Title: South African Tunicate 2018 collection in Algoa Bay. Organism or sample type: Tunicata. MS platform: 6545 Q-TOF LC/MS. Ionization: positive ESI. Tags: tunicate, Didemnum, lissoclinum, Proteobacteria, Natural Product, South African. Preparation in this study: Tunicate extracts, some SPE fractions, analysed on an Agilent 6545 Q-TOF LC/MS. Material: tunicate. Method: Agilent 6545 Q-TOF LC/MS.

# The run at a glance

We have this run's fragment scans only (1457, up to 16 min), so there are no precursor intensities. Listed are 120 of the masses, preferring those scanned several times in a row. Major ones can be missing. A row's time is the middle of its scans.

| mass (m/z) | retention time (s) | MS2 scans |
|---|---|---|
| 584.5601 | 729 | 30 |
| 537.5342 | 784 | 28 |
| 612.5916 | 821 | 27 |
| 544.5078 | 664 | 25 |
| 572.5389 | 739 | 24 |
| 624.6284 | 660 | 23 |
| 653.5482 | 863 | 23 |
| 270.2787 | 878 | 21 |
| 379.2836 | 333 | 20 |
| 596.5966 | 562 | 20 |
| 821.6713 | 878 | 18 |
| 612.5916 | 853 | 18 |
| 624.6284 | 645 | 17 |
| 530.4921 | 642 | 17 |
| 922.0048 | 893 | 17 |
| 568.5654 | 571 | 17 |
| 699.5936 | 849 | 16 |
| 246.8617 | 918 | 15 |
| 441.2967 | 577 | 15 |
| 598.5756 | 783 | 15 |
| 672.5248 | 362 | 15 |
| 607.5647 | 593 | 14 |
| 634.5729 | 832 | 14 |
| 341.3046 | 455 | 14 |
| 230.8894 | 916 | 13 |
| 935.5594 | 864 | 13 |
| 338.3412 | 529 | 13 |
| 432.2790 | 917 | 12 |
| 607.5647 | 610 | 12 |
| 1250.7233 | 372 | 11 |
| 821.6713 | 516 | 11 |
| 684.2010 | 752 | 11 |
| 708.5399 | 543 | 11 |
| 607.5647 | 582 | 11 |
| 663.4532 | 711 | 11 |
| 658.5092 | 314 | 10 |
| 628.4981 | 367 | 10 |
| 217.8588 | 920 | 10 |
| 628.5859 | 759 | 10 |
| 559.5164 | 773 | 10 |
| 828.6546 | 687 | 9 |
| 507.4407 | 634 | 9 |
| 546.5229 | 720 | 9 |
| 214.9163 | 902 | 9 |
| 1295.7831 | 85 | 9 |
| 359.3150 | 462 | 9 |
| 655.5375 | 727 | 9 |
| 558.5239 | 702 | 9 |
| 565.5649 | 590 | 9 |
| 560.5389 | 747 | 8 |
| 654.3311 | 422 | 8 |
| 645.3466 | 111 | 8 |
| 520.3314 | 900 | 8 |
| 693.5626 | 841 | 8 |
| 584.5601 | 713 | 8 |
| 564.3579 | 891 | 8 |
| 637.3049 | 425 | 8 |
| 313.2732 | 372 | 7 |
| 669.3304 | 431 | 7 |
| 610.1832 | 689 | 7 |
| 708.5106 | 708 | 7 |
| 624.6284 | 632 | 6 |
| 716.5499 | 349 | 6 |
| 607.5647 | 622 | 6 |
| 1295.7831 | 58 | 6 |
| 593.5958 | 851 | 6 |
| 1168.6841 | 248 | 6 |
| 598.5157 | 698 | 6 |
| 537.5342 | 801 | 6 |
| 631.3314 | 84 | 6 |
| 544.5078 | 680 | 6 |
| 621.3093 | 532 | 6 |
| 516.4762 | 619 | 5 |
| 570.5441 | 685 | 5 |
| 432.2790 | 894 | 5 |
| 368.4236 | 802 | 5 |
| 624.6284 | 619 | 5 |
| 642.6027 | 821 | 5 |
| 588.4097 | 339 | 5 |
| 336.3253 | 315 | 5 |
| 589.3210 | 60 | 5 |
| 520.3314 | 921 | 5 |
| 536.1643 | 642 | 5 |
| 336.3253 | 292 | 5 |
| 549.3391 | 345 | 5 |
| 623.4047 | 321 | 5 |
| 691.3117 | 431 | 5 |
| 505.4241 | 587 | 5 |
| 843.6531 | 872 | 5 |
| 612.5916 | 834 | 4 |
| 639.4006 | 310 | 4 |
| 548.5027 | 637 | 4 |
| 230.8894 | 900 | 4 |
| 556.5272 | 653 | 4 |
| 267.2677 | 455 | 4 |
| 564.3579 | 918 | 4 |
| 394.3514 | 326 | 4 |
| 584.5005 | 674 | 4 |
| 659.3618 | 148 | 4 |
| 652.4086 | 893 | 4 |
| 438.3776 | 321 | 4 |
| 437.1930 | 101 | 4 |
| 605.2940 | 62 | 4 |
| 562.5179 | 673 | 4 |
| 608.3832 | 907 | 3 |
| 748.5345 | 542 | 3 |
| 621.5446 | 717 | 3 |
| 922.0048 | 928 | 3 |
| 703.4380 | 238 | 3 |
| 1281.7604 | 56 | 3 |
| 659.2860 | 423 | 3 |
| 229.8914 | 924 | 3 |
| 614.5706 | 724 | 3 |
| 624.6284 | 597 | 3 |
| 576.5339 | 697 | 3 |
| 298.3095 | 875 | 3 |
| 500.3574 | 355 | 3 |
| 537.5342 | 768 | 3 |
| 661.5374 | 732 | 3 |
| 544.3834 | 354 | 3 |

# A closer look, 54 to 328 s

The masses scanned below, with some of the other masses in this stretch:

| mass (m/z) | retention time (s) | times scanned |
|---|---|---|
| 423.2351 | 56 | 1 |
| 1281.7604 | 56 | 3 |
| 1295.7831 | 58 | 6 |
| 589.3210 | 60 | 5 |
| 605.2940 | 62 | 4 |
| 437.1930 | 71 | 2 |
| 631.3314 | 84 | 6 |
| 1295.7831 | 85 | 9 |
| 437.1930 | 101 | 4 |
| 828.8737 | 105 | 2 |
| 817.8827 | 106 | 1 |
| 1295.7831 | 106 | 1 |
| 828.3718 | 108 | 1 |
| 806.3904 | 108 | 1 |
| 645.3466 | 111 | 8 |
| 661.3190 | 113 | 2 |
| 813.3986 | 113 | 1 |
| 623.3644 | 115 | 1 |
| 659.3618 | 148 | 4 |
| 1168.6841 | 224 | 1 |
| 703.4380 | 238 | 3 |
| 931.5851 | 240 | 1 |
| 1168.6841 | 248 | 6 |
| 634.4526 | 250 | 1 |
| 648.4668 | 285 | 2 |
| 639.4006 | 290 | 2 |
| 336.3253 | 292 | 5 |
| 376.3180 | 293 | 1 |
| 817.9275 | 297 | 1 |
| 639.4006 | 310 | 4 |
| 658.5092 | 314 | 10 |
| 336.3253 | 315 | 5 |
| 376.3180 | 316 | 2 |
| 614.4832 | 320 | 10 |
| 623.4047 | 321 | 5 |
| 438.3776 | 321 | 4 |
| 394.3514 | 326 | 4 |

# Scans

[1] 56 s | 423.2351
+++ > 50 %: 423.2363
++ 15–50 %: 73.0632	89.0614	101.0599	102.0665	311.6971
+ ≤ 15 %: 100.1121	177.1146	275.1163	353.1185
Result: By mass alone: 101.0599 C5H9O2+, 100.1121 C6H14N+.

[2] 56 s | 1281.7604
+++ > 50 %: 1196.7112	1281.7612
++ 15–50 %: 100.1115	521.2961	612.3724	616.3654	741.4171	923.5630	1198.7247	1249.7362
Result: Losses from the precursor: CH4O to 1249.7362. By mass alone: 100.1115 C6H14N+.

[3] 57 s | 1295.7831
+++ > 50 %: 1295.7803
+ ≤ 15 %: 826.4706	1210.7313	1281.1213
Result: C64H108N10NaO16+; most likely C64H108N10O16 as [M+Na]+. No structure assigned. This scan alone may not settle the call.
Possible structures for C64H108N10O16 [M+Na]+ (probability):
- CCC(C)C1C(=O)NC(C)C(=O)N(C)C(CC(C)C)C(=O)NC(Cc2ccc(O)cc2)C(=O)N(C)C(C)C(=O)OC(C)C(N(C)C(=O)C(CC(C)C)N(C)C(=O)C(COC)N(C)C(=O)C(OC(=O)C(C(C)C)N(C)C)C(C)C)C(=O)N(C)C(COC)C(=O)N1C (0.11)
- CCC(C)C1C(=O)NC(C)C(=O)N(C)C(CC(C)C)C(=O)NC(Cc2ccc(OC)cc2)C(=O)N(C)C(C)C(=O)OC(C)C(NC(=O)C(CC(C)C)N(C)C(=O)C(COC)N(C)C(=O)C(OC(=O)C(C(C)C)N(C)C)C(C)C)C(=O)N(C)C(COC)C(=O)N1C (0.07)
- something else (0.82)

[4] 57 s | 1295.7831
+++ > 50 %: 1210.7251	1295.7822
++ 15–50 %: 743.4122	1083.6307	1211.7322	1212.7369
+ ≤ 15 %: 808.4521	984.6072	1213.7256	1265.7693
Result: Best ion formula, uncertain: C64H108N10NaO16+. This scan alone may not settle the call.
Possible structures for C64H108N10O16 [M+Na]+ (probability):
- CCC(C)C1C(=O)NC(C)C(=O)N(C)C(CC(C)C)C(=O)NC(Cc2ccc(O)cc2)C(=O)N(C)C(C)C(=O)OC(C)C(N(C)C(=O)C(CC(C)C)N(C)C(=O)C(COC)N(C)C(=O)C(OC(=O)C(C(C)C)N(C)C)C(C)C)C(=O)N(C)C(COC)C(=O)N1C (0.11)
- CCC(C)C1C(=O)NC(C)C(=O)N(C)C(CC(C)C)C(=O)NC(Cc2ccc(OC)cc2)C(=O)N(C)C(C)C(=O)OC(C)C(NC(=O)C(CC(C)C)N(C)C(=O)C(COC)N(C)C(=O)C(OC(=O)C(C(C)C)N(C)C)C(C)C)C(=O)N(C)C(COC)C(=O)N1C (0.07)
- something else (0.82)
Fragment ions:
- 1295.7822 = C64H108N10NaO16+ precursor
- 1265.7693 = C63H106N10NaO15+

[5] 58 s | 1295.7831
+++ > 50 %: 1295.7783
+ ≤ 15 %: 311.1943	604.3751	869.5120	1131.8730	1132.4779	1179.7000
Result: C64H108N10NaO16+; most likely C64H108N10O16 as [M+Na]+. No structure assigned. This scan alone may not settle the call.
Possible structures for C64H108N10O16 [M+Na]+ (probability):
- CCC(C)C1C(=O)NC(C)C(=O)N(C)C(CC(C)C)C(=O)NC(Cc2ccc(O)cc2)C(=O)N(C)C(C)C(=O)OC(C)C(N(C)C(=O)C(CC(C)C)N(C)C(=O)C(COC)N(C)C(=O)C(OC(=O)C(C(C)C)N(C)C)C(C)C)C(=O)N(C)C(COC)C(=O)N1C (0.11)
- CCC(C)C1C(=O)NC(C)C(=O)N(C)C(CC(C)C)C(=O)NC(Cc2ccc(OC)cc2)C(=O)N(C)C(C)C(=O)OC(C)C(NC(=O)C(CC(C)C)N(C)C(=O)C(COC)N(C)C(=O)C(OC(=O)C(C(C)C)N(C)C)C(C)C)C(=O)N(C)C(COC)C(=O)N1C (0.07)
- something else (0.82)

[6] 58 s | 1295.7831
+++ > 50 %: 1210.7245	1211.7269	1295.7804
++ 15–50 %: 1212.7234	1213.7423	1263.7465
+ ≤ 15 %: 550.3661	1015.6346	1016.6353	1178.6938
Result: Best ion formula, uncertain: C64H108N10NaO16+. This scan alone may not settle the call.
Possible structures for C64H108N10O16 [M+Na]+ (probability):
- CCC(C)C1C(=O)NC(C)C(=O)N(C)C(CC(C)C)C(=O)NC(Cc2ccc(O)cc2)C(=O)N(C)C(C)C(=O)OC(C)C(N(C)C(=O)C(CC(C)C)N(C)C(=O)C(COC)N(C)C(=O)C(OC(=O)C(C(C)C)N(C)C)C(C)C)C(=O)N(C)C(COC)C(=O)N1C (0.11)
- CCC(C)C1C(=O)NC(C)C(=O)N(C)C(CC(C)C)C(=O)NC(Cc2ccc(OC)cc2)C(=O)N(C)C(C)C(=O)OC(C)C(NC(=O)C(CC(C)C)N(C)C(=O)C(COC)N(C)C(=O)C(OC(=O)C(C(C)C)N(C)C)C(C)C)C(=O)N(C)C(COC)C(=O)N1C (0.07)
- something else (0.82)

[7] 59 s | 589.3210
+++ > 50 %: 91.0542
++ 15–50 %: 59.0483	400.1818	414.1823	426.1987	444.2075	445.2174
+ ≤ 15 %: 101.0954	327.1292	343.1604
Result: By mass alone: 91.0542 C7H7+, 59.0483 C3H7O+. Often a marker: 91.0542 (benzyl or tropylium); isomers are possible.

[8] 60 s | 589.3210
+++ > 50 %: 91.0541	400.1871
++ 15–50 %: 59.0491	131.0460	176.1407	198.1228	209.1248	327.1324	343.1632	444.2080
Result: By mass alone: 91.0541 C7H7+, 59.0491 C3H7O+. Often a marker: 91.0541 (benzyl or tropylium); isomers are possible.

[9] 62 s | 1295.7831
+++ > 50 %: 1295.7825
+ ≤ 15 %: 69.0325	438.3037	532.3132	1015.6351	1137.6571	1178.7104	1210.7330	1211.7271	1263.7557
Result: C64H108N10NaO16+; most likely C64H108N10O16 as [M+Na]+. No structure assigned. This scan alone may not settle the call.
Possible structures for C64H108N10O16 [M+Na]+ (probability):
- CCC(C)C1C(=O)NC(C)C(=O)N(C)C(CC(C)C)C(=O)NC(Cc2ccc(O)cc2)C(=O)N(C)C(C)C(=O)OC(C)C(N(C)C(=O)C(CC(C)C)N(C)C(=O)C(COC)N(C)C(=O)C(OC(=O)C(C(C)C)N(C)C)C(C)C)C(=O)N(C)C(COC)C(=O)N1C (0.11)
- CCC(C)C1C(=O)NC(C)C(=O)N(C)C(CC(C)C)C(=O)NC(Cc2ccc(OC)cc2)C(=O)N(C)C(C)C(=O)OC(C)C(NC(=O)C(CC(C)C)N(C)C(=O)C(COC)N(C)C(=O)C(OC(=O)C(C(C)C)N(C)C)C(C)C)C(=O)N(C)C(COC)C(=O)N1C (0.07)
- something else (0.82)
Fragment ions:
- 1295.7825 = C64H108N10NaO16+ precursor
- 1263.7557 = C63H104N10NaO15+

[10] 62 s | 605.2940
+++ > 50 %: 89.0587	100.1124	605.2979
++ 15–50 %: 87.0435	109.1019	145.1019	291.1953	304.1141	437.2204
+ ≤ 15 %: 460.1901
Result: By mass alone: 145.1019 C11H13+, 109.1019 C8H13+, 100.1124 C6H14N+, 89.0587 C4H9O2+, 87.0435 C4H7O2+. Often a marker: 89.0587 (polyethylene glycol unit); isomers are possible.

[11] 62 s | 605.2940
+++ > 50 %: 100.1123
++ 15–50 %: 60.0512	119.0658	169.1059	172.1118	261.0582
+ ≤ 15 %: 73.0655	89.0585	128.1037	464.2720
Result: By mass alone: 172.1118 C12H14N+, 100.1123 C6H14N+, 73.0655 C4H9O+.

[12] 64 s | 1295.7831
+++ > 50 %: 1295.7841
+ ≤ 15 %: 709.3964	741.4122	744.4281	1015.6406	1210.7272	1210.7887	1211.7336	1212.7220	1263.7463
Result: C64H108N10NaO16+; most likely C64H108N10O16 as [M+Na]+. No structure assigned.

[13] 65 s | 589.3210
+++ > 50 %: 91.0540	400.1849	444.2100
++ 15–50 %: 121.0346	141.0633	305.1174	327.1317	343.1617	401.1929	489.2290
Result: By mass alone: 91.0540 C7H7+. Often a marker: 91.0540 (benzyl or tropylium); isomers are possible.

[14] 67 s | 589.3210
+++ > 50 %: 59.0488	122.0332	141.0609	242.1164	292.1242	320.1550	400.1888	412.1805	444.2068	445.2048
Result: By mass alone: 59.0488 C3H7O+.

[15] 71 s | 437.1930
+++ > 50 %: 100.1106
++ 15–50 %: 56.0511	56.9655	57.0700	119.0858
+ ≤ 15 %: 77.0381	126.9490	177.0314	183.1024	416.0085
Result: Best ion formula, uncertain: C24H30NaO6+. This scan alone may not settle the call. Some main peaks are unassigned, so the spectrum may be mixed.

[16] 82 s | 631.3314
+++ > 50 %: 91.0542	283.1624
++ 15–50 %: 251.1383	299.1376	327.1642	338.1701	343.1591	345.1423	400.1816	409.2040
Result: By mass alone: 91.0542 C7H7+. Often a marker: 91.0542 (benzyl or tropylium); isomers are possible.

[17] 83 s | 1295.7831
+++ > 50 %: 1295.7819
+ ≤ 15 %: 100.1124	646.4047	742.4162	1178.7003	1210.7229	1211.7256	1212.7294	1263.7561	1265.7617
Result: Best ion formula, uncertain: C64H108N10NaO16+.
Possible structures for C64H108N10O16 [M+Na]+ (probability):
- CCC(C)C1C(=O)NC(C)C(=O)N(C)C(CC(C)C)C(=O)NC(Cc2ccc(O)cc2)C(=O)N(C)C(C)C(=O)OC(C)C(N(C)C(=O)C(CC(C)C)N(C)C(=O)C(COC)N(C)C(=O)C(OC(=O)C(C(C)C)N(C)C)C(C)C)C(=O)N(C)C(COC)C(=O)N1C (0.46)
- something else (0.54)
Fragment ions:
- 1295.7819 = C64H108N10NaO16+ precursor
- 1263.7561 = C63H104N10NaO15+
- 100.1124 = C6H14N+

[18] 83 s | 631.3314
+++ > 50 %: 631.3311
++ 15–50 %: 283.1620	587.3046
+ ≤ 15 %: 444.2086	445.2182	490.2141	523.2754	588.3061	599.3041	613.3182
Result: Losses from the precursor: H2O to 613.3182, CH4O to 599.3041.

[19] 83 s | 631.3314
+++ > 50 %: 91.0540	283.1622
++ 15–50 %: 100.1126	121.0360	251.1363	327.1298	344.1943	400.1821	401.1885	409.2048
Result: By mass alone: 100.1126 C6H14N+, 91.0540 C7H7+. Often a marker: 91.0540 (benzyl or tropylium); isomers are possible.

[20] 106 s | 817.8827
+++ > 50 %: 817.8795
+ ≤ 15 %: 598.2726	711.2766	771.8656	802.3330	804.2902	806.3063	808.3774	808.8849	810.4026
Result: No annotation.

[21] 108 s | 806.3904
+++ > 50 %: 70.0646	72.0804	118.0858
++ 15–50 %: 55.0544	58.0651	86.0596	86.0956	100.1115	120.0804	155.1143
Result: By mass alone: 120.0804 C8H10N+, 118.0858 C5H12NO2+, 100.1115 C6H14N+, 86.0956 C5H12N+, 86.0596 C4H8NO+, 72.0804 C4H10N+, 70.0646 C4H8N+, 58.0651 C3H8N+, 55.0544 C4H7+. Often a marker: 120.0804 (phenylalanine immonium), 86.0956 (leucine or isoleucine immonium), 70.0646 (proline immonium); isomers are possible.

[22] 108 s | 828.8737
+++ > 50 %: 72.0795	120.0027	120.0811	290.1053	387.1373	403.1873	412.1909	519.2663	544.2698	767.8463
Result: By mass alone: 120.0811 C8H10N+. Often a marker: 120.0811 (phenylalanine immonium); isomers are possible.

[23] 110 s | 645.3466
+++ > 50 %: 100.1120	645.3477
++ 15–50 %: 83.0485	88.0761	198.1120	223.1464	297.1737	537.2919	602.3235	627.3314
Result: By mass alone: 100.1120 C6H14N+, 88.0761 C4H10NO+.

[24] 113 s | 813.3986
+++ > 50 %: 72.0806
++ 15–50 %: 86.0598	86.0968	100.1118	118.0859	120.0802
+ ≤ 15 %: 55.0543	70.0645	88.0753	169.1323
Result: By mass alone: 120.0802 C8H10N+, 118.0859 C5H12NO2+, 100.1118 C6H14N+, 88.0753 C4H10NO+, 86.0968 C5H12N+, 86.0598 C4H8NO+, 72.0806 C4H10N+, 70.0645 C4H8N+, 55.0543 C4H7+. Often a marker: 120.0802 (phenylalanine immonium), 86.0968 (leucine or isoleucine immonium); isomers are possible.

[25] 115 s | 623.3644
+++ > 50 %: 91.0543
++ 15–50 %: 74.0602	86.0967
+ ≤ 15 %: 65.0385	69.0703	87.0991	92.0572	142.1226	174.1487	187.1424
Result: By mass alone: 91.0543 C7H7+, 86.0967 C5H12N+, 74.0602 C3H8NO+. Often a marker: 91.0543 (benzyl or tropylium), 86.0967 (leucine or isoleucine immonium); isomers are possible.

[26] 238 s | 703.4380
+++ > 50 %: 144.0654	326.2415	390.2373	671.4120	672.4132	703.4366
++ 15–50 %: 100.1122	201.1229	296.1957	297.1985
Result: Losses from the precursor: CH4O to 671.4120. By mass alone: 144.0654 C6H10NO3+, 100.1122 C6H14N+.

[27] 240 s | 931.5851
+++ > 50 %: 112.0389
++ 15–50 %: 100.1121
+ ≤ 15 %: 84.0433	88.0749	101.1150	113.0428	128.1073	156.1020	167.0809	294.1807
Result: By mass alone: 156.1020 C8H14NO2+, 128.1073 C7H14NO+, 112.0389 C5H6NO2+, 100.1121 C6H14N+, 88.0749 C4H10NO+.

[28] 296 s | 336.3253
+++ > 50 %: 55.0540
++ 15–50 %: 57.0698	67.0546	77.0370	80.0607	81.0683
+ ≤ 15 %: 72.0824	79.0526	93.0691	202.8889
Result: Ion formula C22H42NO+; adduct and structure open.
Fragment ions:
- 93.0691 = C7H9+
- 67.0546 = C5H7+
- 57.0698 = C4H9+
- 55.0540 = C4H7+

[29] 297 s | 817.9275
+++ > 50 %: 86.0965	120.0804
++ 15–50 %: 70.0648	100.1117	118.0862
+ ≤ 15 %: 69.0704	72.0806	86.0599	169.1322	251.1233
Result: By mass alone: 120.0804 C8H10N+, 118.0862 C5H12NO2+, 100.1117 C6H14N+, 86.0965 C5H12N+, 86.0599 C4H8NO+, 72.0806 C4H10N+, 70.0648 C4H8N+, 69.0704 C5H9+. Often a marker: 120.0804 (phenylalanine immonium), 86.0965 (leucine or isoleucine immonium), 70.0648 (proline immonium); isomers are possible.

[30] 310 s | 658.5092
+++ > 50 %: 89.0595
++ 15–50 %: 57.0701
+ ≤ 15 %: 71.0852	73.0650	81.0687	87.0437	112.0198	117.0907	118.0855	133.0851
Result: C33H72NO11+; most likely C33H68O11 as [M+NH4]+. No structure assigned.
Possible structures for C33H68O11 [M+NH4]+ (probability):
- C13-Alcohol-10-ethoxylate, CCCCCCCCCCCCCOCCOCCOCCOCCOCCOCCOCCOCCOCCOCCO (0.52)
- CC(C)CCCCCCCCCCOCCOCCOCCOCCOCCOCCOCCOCCOCCOCCO (0.05)
- something else (0.43)
Fragment ions:
- 133.0851 = C6H13O3+
- 117.0907 = C6H13O2+
- 89.0595 = C4H9O2+
- 87.0437 = C4H7O2+
- 73.0650 = C4H9O+
- 71.0852 = C5H11+
- 57.0701 = C4H9+

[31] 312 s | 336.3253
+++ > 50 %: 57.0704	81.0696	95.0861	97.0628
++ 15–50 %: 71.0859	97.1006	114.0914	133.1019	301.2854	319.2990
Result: Tentatively the lipid FA 22:2 amide (C22H41NO, [M+H]+).
Fragment ions:
- 319.2990 = C22H39O+
- 133.1019 = C10H13+
- 114.0914 = C6H12NO+
- 97.1006 = C7H13+
- 95.0861 = C7H11+
- 81.0696 = C6H9+
- 71.0859 = C5H11+
- 57.0704 = C4H9+

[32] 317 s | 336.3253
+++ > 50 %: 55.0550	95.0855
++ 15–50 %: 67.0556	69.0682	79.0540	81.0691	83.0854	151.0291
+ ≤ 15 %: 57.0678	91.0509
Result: Ion formula C22H42NO+; adduct and structure open.
Fragment ions:
- 95.0855 = C7H11+
- 83.0854 = C6H11+
- 81.0691 = C6H9+
- 79.0540 = C6H7+
- 55.0550 = C4H7+

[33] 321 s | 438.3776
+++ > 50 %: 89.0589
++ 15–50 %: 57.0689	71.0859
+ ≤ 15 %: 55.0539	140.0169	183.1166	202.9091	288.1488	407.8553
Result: C23H52NO6+; most likely C23H48O6 as [M+NH4]+. No structure assigned.
Possible structures for C23H48O6 [M+NH4]+ (probability):
- 2-[2-[2-[2-(2-tridecoxyethoxy)ethoxy]ethoxy]ethoxy]ethanol, CCCCCCCCCCCCCOCCOCCOCCOCCOCCO (0.28)
- something else (0.72)
Fragment ions:
- 71.0859 = C5H11+
- 57.0689 = C4H9+

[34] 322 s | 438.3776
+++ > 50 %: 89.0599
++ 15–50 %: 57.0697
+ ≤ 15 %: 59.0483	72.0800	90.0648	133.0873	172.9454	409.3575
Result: C23H52NO6+; most likely C23H48O6 as [M+NH4]+. No structure assigned. Class: Organooxygen compounds.
Possible structures for C23H48O6 [M+NH4]+ (probability):
- 2-[2-[2-[2-(2-tridecoxyethoxy)ethoxy]ethoxy]ethoxy]ethanol, CCCCCCCCCCCCCOCCOCCOCCOCCOCCO (0.28)
- something else (0.72)
Fragment ions:
- 59.0483 = C3H7O+
- 57.0697 = C4H9+

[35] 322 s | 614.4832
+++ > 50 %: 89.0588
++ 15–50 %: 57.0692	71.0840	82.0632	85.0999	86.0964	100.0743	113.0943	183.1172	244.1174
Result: Ion formula C31H68NO10+; adduct and structure open.
Fragment ions:
- 244.1174 = C11H18NO5+
- 183.1172 = C14H15+
- 89.0588 = C4H9O2+
- 57.0692 = C4H9+

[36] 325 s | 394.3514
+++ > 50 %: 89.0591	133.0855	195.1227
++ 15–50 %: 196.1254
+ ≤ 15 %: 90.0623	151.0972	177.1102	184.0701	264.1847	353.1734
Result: C21H48NO5+; most likely C21H44O5 as [M+NH4]+. No structure assigned.
Possible structures for C21H44O5 [M+NH4]+ (probability):
- 2-[2-[2-(2-tridecoxyethoxy)ethoxy]ethoxy]ethanol, CCCCCCCCCCCCCOCCOCCOCCOCCO (0.13)
- 2-[2-[2-(2-tridecan-7-yloxyethoxy)ethoxy]ethoxy]ethanol, CCCCCCC(CCCCCC)OCCOCCOCCOCCO (0.06)
- CCCCCCCCCCCC(C)OCCOCCOCCOCCO (in silico) (0.04)
- something else (0.77)
Fragment ions:
- 195.1227 = C8H19O5+
- 151.0972 = C6H15O4+

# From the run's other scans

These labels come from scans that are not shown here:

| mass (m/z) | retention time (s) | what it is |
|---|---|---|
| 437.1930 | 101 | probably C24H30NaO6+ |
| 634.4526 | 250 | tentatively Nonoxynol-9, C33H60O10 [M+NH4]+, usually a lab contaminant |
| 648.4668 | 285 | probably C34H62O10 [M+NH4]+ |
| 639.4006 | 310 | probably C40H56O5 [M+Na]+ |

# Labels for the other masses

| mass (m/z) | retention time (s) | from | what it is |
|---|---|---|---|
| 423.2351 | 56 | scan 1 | no label |
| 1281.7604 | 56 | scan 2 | no label |
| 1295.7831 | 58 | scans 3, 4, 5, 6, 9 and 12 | probably C64H108N10O16 [M+Na]+ |
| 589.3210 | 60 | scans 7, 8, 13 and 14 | no label |
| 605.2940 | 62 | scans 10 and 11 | no label |
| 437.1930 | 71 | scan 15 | tentatively C24H30NaO6+ (the spectrum may be mixed) |
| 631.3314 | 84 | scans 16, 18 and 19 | no label |
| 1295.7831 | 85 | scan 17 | tentatively C64H108N10NaO16+ |
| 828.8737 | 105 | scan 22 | no label |
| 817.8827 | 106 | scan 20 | no label |
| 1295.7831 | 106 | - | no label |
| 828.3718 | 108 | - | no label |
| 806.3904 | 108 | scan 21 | no label |
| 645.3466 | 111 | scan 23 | no label |
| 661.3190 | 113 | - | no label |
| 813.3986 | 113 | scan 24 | no label |
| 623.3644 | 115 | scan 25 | no label |
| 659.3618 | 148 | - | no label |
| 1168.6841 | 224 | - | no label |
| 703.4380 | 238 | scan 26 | no label |
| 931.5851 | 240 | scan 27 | no label |
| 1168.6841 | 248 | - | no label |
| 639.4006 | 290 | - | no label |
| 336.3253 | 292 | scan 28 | C22H42NO+ |
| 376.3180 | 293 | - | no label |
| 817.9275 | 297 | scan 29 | no label |
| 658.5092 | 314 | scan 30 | probably C33H68O11 [M+NH4]+ |
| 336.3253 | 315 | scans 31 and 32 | tentatively FA 22:2 amide, C22H41NO [M+H]+, usually a lab contaminant |
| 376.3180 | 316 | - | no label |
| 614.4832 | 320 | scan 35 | C31H68NO10+ |
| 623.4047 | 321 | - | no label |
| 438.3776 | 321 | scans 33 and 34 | probably C23H48O6 [M+NH4]+ |
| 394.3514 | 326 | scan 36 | probably C21H44O5 [M+NH4]+ |